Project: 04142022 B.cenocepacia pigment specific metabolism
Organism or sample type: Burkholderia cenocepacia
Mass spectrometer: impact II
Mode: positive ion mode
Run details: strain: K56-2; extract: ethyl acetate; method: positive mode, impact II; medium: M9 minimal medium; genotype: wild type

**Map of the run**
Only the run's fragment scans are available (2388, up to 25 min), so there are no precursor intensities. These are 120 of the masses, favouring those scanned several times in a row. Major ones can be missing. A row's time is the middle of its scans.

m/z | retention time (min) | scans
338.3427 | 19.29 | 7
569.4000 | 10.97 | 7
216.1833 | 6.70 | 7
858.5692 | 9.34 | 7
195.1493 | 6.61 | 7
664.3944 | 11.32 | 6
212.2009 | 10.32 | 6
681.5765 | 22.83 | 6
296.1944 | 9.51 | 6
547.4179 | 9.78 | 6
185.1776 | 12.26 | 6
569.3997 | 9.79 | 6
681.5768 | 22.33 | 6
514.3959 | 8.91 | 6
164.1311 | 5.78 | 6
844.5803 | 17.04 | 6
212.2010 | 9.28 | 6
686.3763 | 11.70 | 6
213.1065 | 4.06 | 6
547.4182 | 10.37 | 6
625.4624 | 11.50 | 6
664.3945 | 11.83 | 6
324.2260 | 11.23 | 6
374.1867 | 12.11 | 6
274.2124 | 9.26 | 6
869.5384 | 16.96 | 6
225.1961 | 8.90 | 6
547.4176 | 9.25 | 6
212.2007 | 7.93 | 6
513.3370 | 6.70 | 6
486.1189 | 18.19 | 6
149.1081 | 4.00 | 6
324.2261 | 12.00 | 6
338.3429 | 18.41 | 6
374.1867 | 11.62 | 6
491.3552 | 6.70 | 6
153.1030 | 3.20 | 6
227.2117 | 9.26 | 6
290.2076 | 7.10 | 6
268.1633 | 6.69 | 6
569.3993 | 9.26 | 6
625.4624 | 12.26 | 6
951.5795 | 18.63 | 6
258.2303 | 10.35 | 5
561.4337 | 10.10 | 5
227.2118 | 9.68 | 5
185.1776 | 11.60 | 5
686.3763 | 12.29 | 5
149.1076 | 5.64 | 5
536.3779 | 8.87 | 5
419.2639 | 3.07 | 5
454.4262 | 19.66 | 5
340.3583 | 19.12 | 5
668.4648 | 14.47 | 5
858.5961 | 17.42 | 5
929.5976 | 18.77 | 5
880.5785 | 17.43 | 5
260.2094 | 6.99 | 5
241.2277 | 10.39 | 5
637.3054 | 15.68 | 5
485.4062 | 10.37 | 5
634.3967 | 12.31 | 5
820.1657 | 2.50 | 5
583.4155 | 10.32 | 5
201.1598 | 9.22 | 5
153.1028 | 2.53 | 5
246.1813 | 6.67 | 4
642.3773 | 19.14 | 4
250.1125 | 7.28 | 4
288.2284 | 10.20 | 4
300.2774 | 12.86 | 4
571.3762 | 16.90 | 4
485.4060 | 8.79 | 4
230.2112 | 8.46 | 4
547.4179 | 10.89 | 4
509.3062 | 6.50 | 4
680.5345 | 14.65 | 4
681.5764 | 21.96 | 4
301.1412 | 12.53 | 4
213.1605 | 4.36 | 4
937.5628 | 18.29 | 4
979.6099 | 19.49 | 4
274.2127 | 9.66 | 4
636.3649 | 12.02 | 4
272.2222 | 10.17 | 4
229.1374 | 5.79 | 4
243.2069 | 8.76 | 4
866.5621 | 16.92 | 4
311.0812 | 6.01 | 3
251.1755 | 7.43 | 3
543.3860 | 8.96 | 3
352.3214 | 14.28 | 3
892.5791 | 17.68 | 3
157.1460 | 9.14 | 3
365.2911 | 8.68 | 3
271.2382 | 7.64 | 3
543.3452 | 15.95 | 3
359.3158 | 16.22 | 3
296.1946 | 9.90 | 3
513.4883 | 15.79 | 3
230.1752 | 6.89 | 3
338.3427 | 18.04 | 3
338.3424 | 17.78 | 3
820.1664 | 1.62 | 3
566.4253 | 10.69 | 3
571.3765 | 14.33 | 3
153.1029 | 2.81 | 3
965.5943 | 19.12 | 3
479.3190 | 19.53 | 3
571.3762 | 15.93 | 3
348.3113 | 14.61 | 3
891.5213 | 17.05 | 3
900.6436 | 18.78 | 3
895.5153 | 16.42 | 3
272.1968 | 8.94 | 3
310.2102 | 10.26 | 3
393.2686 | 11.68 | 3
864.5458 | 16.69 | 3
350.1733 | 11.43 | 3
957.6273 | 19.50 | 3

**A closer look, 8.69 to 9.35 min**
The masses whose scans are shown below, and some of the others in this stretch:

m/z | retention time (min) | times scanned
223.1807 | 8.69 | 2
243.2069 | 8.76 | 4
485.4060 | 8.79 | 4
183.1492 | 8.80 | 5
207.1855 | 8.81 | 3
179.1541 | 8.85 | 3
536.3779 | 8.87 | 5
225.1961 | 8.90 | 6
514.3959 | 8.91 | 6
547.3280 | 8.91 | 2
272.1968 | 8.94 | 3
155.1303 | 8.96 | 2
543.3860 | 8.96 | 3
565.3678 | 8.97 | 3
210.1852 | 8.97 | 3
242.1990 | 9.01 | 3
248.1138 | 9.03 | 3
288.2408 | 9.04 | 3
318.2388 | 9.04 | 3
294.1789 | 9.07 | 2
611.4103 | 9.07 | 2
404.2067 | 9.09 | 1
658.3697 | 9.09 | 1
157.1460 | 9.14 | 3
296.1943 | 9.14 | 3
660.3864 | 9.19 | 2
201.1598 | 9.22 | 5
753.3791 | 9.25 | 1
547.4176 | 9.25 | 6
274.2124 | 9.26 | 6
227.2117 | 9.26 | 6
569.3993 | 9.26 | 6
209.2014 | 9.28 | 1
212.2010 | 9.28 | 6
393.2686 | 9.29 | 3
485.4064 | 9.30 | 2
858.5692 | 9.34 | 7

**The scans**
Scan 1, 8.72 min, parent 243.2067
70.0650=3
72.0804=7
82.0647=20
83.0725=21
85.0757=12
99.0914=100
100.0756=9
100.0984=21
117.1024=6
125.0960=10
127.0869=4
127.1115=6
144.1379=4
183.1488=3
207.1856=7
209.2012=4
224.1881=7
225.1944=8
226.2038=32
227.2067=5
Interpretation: Ion formula probably C13H27N2O2+.
Fragment ions:
- 207.1856: C13H23N2+ loss of 2 H2O
- 144.1379: C8H18NO+ loss of C5H9NO
- 127.1115: C8H15O+
- 125.0960: C8H13O+
- 117.1024: C5H13N2O+
- 100.0756: C5H10NO+
- 99.0914: C5H11N2+
- 85.0757: C4H9N2+
- 82.0647: C5H8N+
- 72.0804: C4H10N+

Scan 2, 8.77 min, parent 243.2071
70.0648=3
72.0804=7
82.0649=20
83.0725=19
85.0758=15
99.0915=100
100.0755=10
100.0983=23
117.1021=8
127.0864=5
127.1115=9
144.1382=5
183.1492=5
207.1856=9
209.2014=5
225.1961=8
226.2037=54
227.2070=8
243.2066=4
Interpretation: Ion formula probably C13H27N2O2+.
Fragment ions:
- 243.2066: C13H27N2O2+ (precursor)
- 225.1961: C13H25N2O+ loss of H2O
- 207.1856: C13H23N2+ loss of 2 H2O
- 183.1492: C10H19N2O+ loss of C3H8O
- 144.1382: C8H18NO+ loss of C5H9NO
- 127.1115: C8H15O+
- 127.0864: C6H11N2O+
- 117.1021: C5H13N2O+
- 100.0755: C5H10NO+
- 99.0915: C5H11N2+
- 85.0758: C4H9N2+
- 82.0649: C5H8N+
- 72.0804: C4H10N+

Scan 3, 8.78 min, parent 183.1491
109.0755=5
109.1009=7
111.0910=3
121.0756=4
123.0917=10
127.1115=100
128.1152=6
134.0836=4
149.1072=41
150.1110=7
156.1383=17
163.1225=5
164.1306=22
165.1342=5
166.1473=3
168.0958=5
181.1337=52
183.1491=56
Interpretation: [M+H]+ of C10H18N2O, probably N-(cyanomethyl)octanamide, CCCCCCCC(=O)NCC#N.
Ranked candidates for C10H18N2O [M+H]+:
- N-(cyanomethyl)octanamide, CCCCCCCC(=O)NCC#N 71%
- not listed 29%
Fragment ions:
- 183.1491: C10H19N2O+ (precursor)
- 164.1306: C10H16N2+•
- 156.1383: C9H18NO+ loss of HCN
- 149.1072: C9H13N2+
- 127.1115: C8H15O+ (piece *C(=O)CCCCCCC)
- 123.0917: C7H11N2+ loss of C3H8O
- 121.0756: C7H9N2+
- 109.1009: C8H13+ loss of C2H6N2O
- 109.0755: C6H9N2+ loss of C4H10O

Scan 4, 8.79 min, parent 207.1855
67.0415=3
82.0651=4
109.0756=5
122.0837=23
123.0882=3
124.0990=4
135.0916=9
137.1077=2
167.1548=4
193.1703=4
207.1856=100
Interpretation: The ion is C13H23N2+.
Fragment ions:
- 207.1856: C13H23N2+ (precursor)
- 193.1703: C12H21N2+ loss of CH2
- 167.1548: C10H19N2+ loss of C3H4
- 137.1077: C8H13N2+ loss of C5H10
- 135.0916: C8H11N2+ loss of C5H12
- 122.0837: C7H10N2+•
- 109.0756: C6H9N2+ loss of C7H14
- 82.0651: C5H8N+

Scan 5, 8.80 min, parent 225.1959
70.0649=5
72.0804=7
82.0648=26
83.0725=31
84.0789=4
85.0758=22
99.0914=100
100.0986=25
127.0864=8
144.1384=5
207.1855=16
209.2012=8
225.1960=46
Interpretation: The ion is C13H25N2O+.
Fragment ions:
- 225.1960: C13H25N2O+ (precursor)
- 207.1855: C13H23N2+ loss of H2O
- 144.1384: C8H18NO+ loss of C5H7N
- 127.0864: C6H11N2O+ loss of C7H14
- 99.0914: C5H11N2+
- 85.0758: C4H9N2+
- 82.0648: C5H8N+
- 72.0804: C4H10N+
- 70.0649: C4H8N+

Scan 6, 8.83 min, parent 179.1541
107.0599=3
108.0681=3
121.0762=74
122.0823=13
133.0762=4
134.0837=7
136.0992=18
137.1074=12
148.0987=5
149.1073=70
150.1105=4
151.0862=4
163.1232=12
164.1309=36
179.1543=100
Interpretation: C11H19N2+; most likely C11H18N2 as [M+H]+. No structure assigned.
Fragment ions:
- 179.1543: C11H19N2+ (precursor)
- 164.1309: C10H16N2+•
- 163.1232: C10H15N2+ loss of CH4
- 149.1073: C9H13N2+ loss of C2H6
- 137.1074: C8H13N2+ loss of C3H6
- 136.0992: C8H12N2+•
- 121.0762: C7H9N2+ loss of C4H10
- 107.0599: C6H7N2+ loss of C5H12

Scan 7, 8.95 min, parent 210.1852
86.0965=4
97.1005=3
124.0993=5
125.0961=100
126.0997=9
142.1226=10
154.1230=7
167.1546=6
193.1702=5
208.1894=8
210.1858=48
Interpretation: The ion is C13H24NO+.
Fragment ions:
- 210.1858: C13H24NO+ (precursor)
- 154.1230: C9H16NO+ loss of C4H8
- 142.1226: C8H16NO+ loss of C5H8
- 125.0961: C8H13O+ loss of C5H11N
- 86.0965: C5H12N+

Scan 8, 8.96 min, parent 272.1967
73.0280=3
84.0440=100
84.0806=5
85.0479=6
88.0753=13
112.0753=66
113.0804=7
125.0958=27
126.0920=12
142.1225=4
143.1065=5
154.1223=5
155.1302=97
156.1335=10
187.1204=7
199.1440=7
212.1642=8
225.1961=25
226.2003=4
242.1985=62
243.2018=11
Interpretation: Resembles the [M+H]+ spectrum of Fragin (CCCCCCCC(=O)NCC(C(C)C)[N+]([O-])=NO, m/z 274.2125); the precursor differs by -H2. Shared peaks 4, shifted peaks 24. So [M+H]+ of C13H25N3O3. Reads as two fewer hydrogens (one more ring or double bond).
Fragment ions:
- 212.1642: C12H22NO2+ loss of CH4N2O
- 199.1440: C10H19N2O2+ loss of C3H7NO
- 154.1223: C9H16NO+
- 143.1065: C8H15O2+
- 142.1225: C8H16NO+
- 126.0920: C7H12NO+
- 125.0958: C8H13O+
- 112.0753: C6H10NO+
- 88.0753: C4H10NO+
- 84.0806: C5H10N+
- 84.0440: C4H6NO+

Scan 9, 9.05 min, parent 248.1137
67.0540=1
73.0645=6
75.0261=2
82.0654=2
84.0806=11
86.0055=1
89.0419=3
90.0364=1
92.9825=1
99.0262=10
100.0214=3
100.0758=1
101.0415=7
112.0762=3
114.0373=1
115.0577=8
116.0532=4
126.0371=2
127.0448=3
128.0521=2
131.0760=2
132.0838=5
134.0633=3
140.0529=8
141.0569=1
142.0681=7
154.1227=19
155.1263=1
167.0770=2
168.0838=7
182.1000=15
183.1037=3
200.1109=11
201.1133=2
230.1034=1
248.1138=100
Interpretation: Losses from the precursor: CH4S to 200.1109. Formula candidates: C11H22NOS2+, score 0.82. Top candidate: [M+H]+ of C11H21NOS2. Under C11H22NOS2+: peaks explained: 230.1034 C11H20NS2+, 200.1109 C10H18NOS+, 182.1000 C10H16NS+, 168.0838 C9H14NS+, 154.1227 C9H16NO+, 142.0681 C7H12NS+, 140.0529 C7H10NS+, 134.0633 C5H12NOS+, 132.0838 C6H14NS+, 128.0521 C6H10NS+, 126.0371 C6H8NS+, 116.0532 C5H10NS+, 115.0577 C6H11S+, 114.0373 C5H8NS+, 112.0762 C6H10NO+, 101.0415 C5H9S+, 100.0758 C5H10NO+, 100.0214 C4H6NS+, 99.0262 C5H7S+, 92.9825 C2H5S2+, 90.0364 C3H8NS+, 89.0419 C4H9S+, 86.0055 C3H4NS+, 84.0806 C5H10N+, 82.0654 C5H8N+, 75.0261 C3H7S+, 73.0645 C4H9O+, 67.0540 C5H7+. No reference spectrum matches.

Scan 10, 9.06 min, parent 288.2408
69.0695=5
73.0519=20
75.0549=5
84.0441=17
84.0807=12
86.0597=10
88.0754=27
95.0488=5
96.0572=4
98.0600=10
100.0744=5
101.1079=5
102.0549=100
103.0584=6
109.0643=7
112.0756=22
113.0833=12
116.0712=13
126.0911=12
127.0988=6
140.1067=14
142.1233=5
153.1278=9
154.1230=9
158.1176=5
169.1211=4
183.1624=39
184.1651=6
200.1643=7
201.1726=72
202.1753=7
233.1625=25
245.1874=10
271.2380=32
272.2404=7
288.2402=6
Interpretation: Small ions: 88.0754 C4H10NO+, 86.0597 C4H8NO+, 84.0807 C5H10N+, 84.0441 C4H6NO+. Often a marker: 84.0441 (glutamate or glutamine fragment); isomers are possible. No confident formula. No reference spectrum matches.

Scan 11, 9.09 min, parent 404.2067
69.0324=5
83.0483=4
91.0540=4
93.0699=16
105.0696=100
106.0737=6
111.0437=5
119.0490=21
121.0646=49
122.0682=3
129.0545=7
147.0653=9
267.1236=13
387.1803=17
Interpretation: The ion is C22H30NO6+.
Fragment ions:
- 387.1803: C22H27O6+ loss of NH3
- 267.1236: C14H19O5+
- 147.0653: C6H11O4+
- 129.0545: C6H9O3+
- 121.0646: C8H9O+
- 119.0490: C8H7O+
- 111.0437: C6H7O2+
- 105.0696: C8H9+
- 93.0699: C7H9+
- 91.0540: C7H7+
- 69.0324: C4H5O+

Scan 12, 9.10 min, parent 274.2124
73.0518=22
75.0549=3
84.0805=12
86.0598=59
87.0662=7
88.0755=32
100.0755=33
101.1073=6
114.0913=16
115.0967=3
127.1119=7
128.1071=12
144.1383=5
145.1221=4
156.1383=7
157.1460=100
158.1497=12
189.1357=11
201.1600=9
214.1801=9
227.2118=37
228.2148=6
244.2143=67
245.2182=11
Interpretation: C13H27N3O3, seen as [M+H]+. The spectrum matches Fragin, CCCCCCCC(=O)NCC(C(C)C)[N+]([O-])=NO (MSI level 2).
Fragment ions:
- 214.1801: C12H24NO2+ loss of CH4N2O
- 201.1600: C10H21N2O2+ loss of C3H7NO
- 156.1383: C9H18NO+ (piece *CNC(=O)CCCCCCC)
- 145.1221: C8H17O2+
- 144.1383: C8H18NO+ (piece *NC(=O)CCCCCCC)
- 128.1071: C7H14NO+
- 127.1119: C8H15O+ (piece *C(=O)CCCCCCC)
- 114.0913: C6H12NO+
- 101.1073: C5H13N2+
- 100.0755: C5H10NO+
- 88.0755: C4H10NO+
- 86.0598: C4H8NO+
- 84.0805: C5H10N+

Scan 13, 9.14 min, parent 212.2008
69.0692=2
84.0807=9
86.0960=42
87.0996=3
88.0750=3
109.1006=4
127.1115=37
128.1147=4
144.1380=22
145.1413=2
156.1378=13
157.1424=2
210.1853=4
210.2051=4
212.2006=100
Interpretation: C13H26NO+; most likely C13H25NO as [M+H]+. No structure assigned.
Ranked candidates for C13H25NO [M+H]+:
- C=CCCCNC(=O)CCCCCCC (in silico) 12%
- 1-(2-methylpyrrolidin-1-yl)octan-1-one, CCCCCCCC(=O)N1CCCC1C 4%
- not listed 84%
Fragment ions:
- 212.2006: C13H26NO+ (precursor)
- 156.1378: C9H18NO+ loss of C4H8
- 144.1380: C8H18NO+ loss of C5H8
- 127.1115: C8H15O+ loss of C5H11N
- 109.1006: C8H13+
- 88.0750: C4H10NO+
- 86.0960: C5H12N+
- 84.0807: C5H10N+
- 69.0692: C5H9+

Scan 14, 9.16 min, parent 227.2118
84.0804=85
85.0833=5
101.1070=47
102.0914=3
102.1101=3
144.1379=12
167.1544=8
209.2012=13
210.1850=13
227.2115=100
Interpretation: Level 3: related to the [M+H]+ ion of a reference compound, CCCCCCCC(=O)NCCCCCN, with -H2 (-2.0157 Da). 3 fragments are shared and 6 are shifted. That gives C13H26N2O ([M+H]+). Likely change: two fewer hydrogens (one more ring or double bond). The link is tentative.
Fragment ions:
- 227.2115: C13H27N2O+ (precursor)
- 210.1850: C13H24NO+ loss of NH3
- 144.1379: C8H18NO+ loss of C5H9N
- 101.1070: C5H13N2+
- 84.0804: C5H10N+

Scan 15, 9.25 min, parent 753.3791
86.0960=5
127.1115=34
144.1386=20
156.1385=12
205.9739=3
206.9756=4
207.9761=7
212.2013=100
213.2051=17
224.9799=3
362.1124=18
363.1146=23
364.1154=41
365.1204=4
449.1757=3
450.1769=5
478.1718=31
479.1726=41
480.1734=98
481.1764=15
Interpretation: Small ions: 156.1385 C9H18NO+, 144.1386 C8H18NO+. No confident formula. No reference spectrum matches.

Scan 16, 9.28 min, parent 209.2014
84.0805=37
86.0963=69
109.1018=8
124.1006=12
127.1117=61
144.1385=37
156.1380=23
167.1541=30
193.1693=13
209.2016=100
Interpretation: Elutes with scan 14, and the two masses fit one molecule, C13H26N2O, as [M+H]+ there and [M+H-H2O]+ here. So this ion is probably C13H25N2+.
Ranked candidates for C13H24N2 [M+H]+:
- CCCCCCCc1ncc(C(C)C)[nH]1 (in silico) 13%
- not listed 87%
Fragment ions:
- 209.2016: C13H25N2+ (precursor)
- 193.1693: C12H21N2+ loss of CH4
- 167.1541: C10H19N2+ loss of C3H6
- 109.1018: C8H13+
- 86.0963: C5H12N+
- 84.0805: C5H10N+

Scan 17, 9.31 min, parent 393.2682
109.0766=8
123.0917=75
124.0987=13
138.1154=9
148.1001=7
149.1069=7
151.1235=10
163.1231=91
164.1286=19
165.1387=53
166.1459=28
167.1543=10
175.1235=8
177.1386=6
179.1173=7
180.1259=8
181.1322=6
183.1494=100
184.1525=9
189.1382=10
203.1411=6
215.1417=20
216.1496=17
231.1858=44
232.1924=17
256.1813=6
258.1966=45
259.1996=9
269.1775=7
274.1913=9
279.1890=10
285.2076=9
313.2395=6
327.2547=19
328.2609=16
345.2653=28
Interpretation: Losses from the precursor: CH4S to 345.2653. Small ions: 167.1543 C10H19N2+, 165.1387 C10H17N2+, 151.1235 C9H15N2+, 149.1069 C9H13N2+, 123.0917 C7H11N2+, 109.0766 C6H9N2+. No confident formula. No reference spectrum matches.

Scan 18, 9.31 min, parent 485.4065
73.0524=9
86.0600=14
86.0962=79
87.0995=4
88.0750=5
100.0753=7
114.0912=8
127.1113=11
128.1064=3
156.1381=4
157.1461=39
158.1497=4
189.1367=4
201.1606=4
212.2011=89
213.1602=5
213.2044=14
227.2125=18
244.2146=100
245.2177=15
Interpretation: Small ions: 86.0962 C5H12N+, 86.0600 C4H8NO+. Often a marker: 86.0962 (leucine or isoleucine immonium); isomers are possible. No confident formula. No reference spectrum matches.

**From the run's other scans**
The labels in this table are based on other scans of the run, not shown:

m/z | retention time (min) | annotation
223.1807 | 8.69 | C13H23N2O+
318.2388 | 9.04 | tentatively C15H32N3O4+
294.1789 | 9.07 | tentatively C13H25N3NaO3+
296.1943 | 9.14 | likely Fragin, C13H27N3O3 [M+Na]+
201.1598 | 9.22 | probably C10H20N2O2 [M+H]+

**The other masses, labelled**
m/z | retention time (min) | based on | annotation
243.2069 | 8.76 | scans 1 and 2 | tentatively C13H27N2O2+
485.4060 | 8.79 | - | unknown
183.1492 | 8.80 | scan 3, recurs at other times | likely N-(cyanomethyl)octanamide, C10H18N2O [M+H]+ (perhaps background, or a peak's tail)
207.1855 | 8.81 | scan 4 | C13H23N2+
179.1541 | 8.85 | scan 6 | probably C11H18N2 [M+H]+
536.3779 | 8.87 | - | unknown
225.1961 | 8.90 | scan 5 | C13H25N2O+
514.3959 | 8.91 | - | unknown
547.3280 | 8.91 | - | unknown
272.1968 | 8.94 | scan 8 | probably C13H25N3O3 [M+H]+
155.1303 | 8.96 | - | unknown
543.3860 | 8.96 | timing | probably [2M+H]+ of the molecule that gives 272.1968 (C13H25N3O3)
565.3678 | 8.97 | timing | probably [2M+Na]+ of the molecule that gives 272.1968 (C13H25N3O3)
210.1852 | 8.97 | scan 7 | C13H24NO+
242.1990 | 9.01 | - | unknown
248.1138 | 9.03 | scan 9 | unknown
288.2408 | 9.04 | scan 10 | unknown
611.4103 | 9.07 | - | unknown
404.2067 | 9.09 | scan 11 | C22H30NO6+
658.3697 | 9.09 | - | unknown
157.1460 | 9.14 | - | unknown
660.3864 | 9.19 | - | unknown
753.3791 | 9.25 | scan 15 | unknown
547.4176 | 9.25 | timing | probably [2M+H]+ of the molecule that gives 274.2124 (putatively Fragin)
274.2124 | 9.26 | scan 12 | putatively Fragin, C13H27N3O3 [M+H]+
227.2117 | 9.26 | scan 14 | probably C13H26N2O [M+H]+
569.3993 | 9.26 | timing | probably [2M+Na]+ of the molecule that gives 274.2124 (putatively Fragin)
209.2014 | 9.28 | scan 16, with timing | probably [M+H-H2O]+ of the molecule that gives 227.2117 (C13H26N2O)
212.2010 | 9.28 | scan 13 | probably C13H25NO [M+H]+
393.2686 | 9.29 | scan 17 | unknown
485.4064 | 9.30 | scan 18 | unknown
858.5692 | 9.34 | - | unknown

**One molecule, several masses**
- At 8.94 min, 3 masses probably come from one molecule, C13H25N3O3: 272.1968 [M+H]+, 543.3860 [2M+H]+ and 565.3678 [2M+Na]+.
- At 9.26 min, 3 masses probably come from one molecule, putatively Fragin (C13H27N3O3): 274.2124 [M+H]+, 547.4176 [2M+H]+ and 569.3993 [2M+Na]+.
- At 9.26 min, 2 masses probably come from one molecule, C13H26N2O: 227.2117 [M+H]+ and 209.2014 [M+H-H2O]+.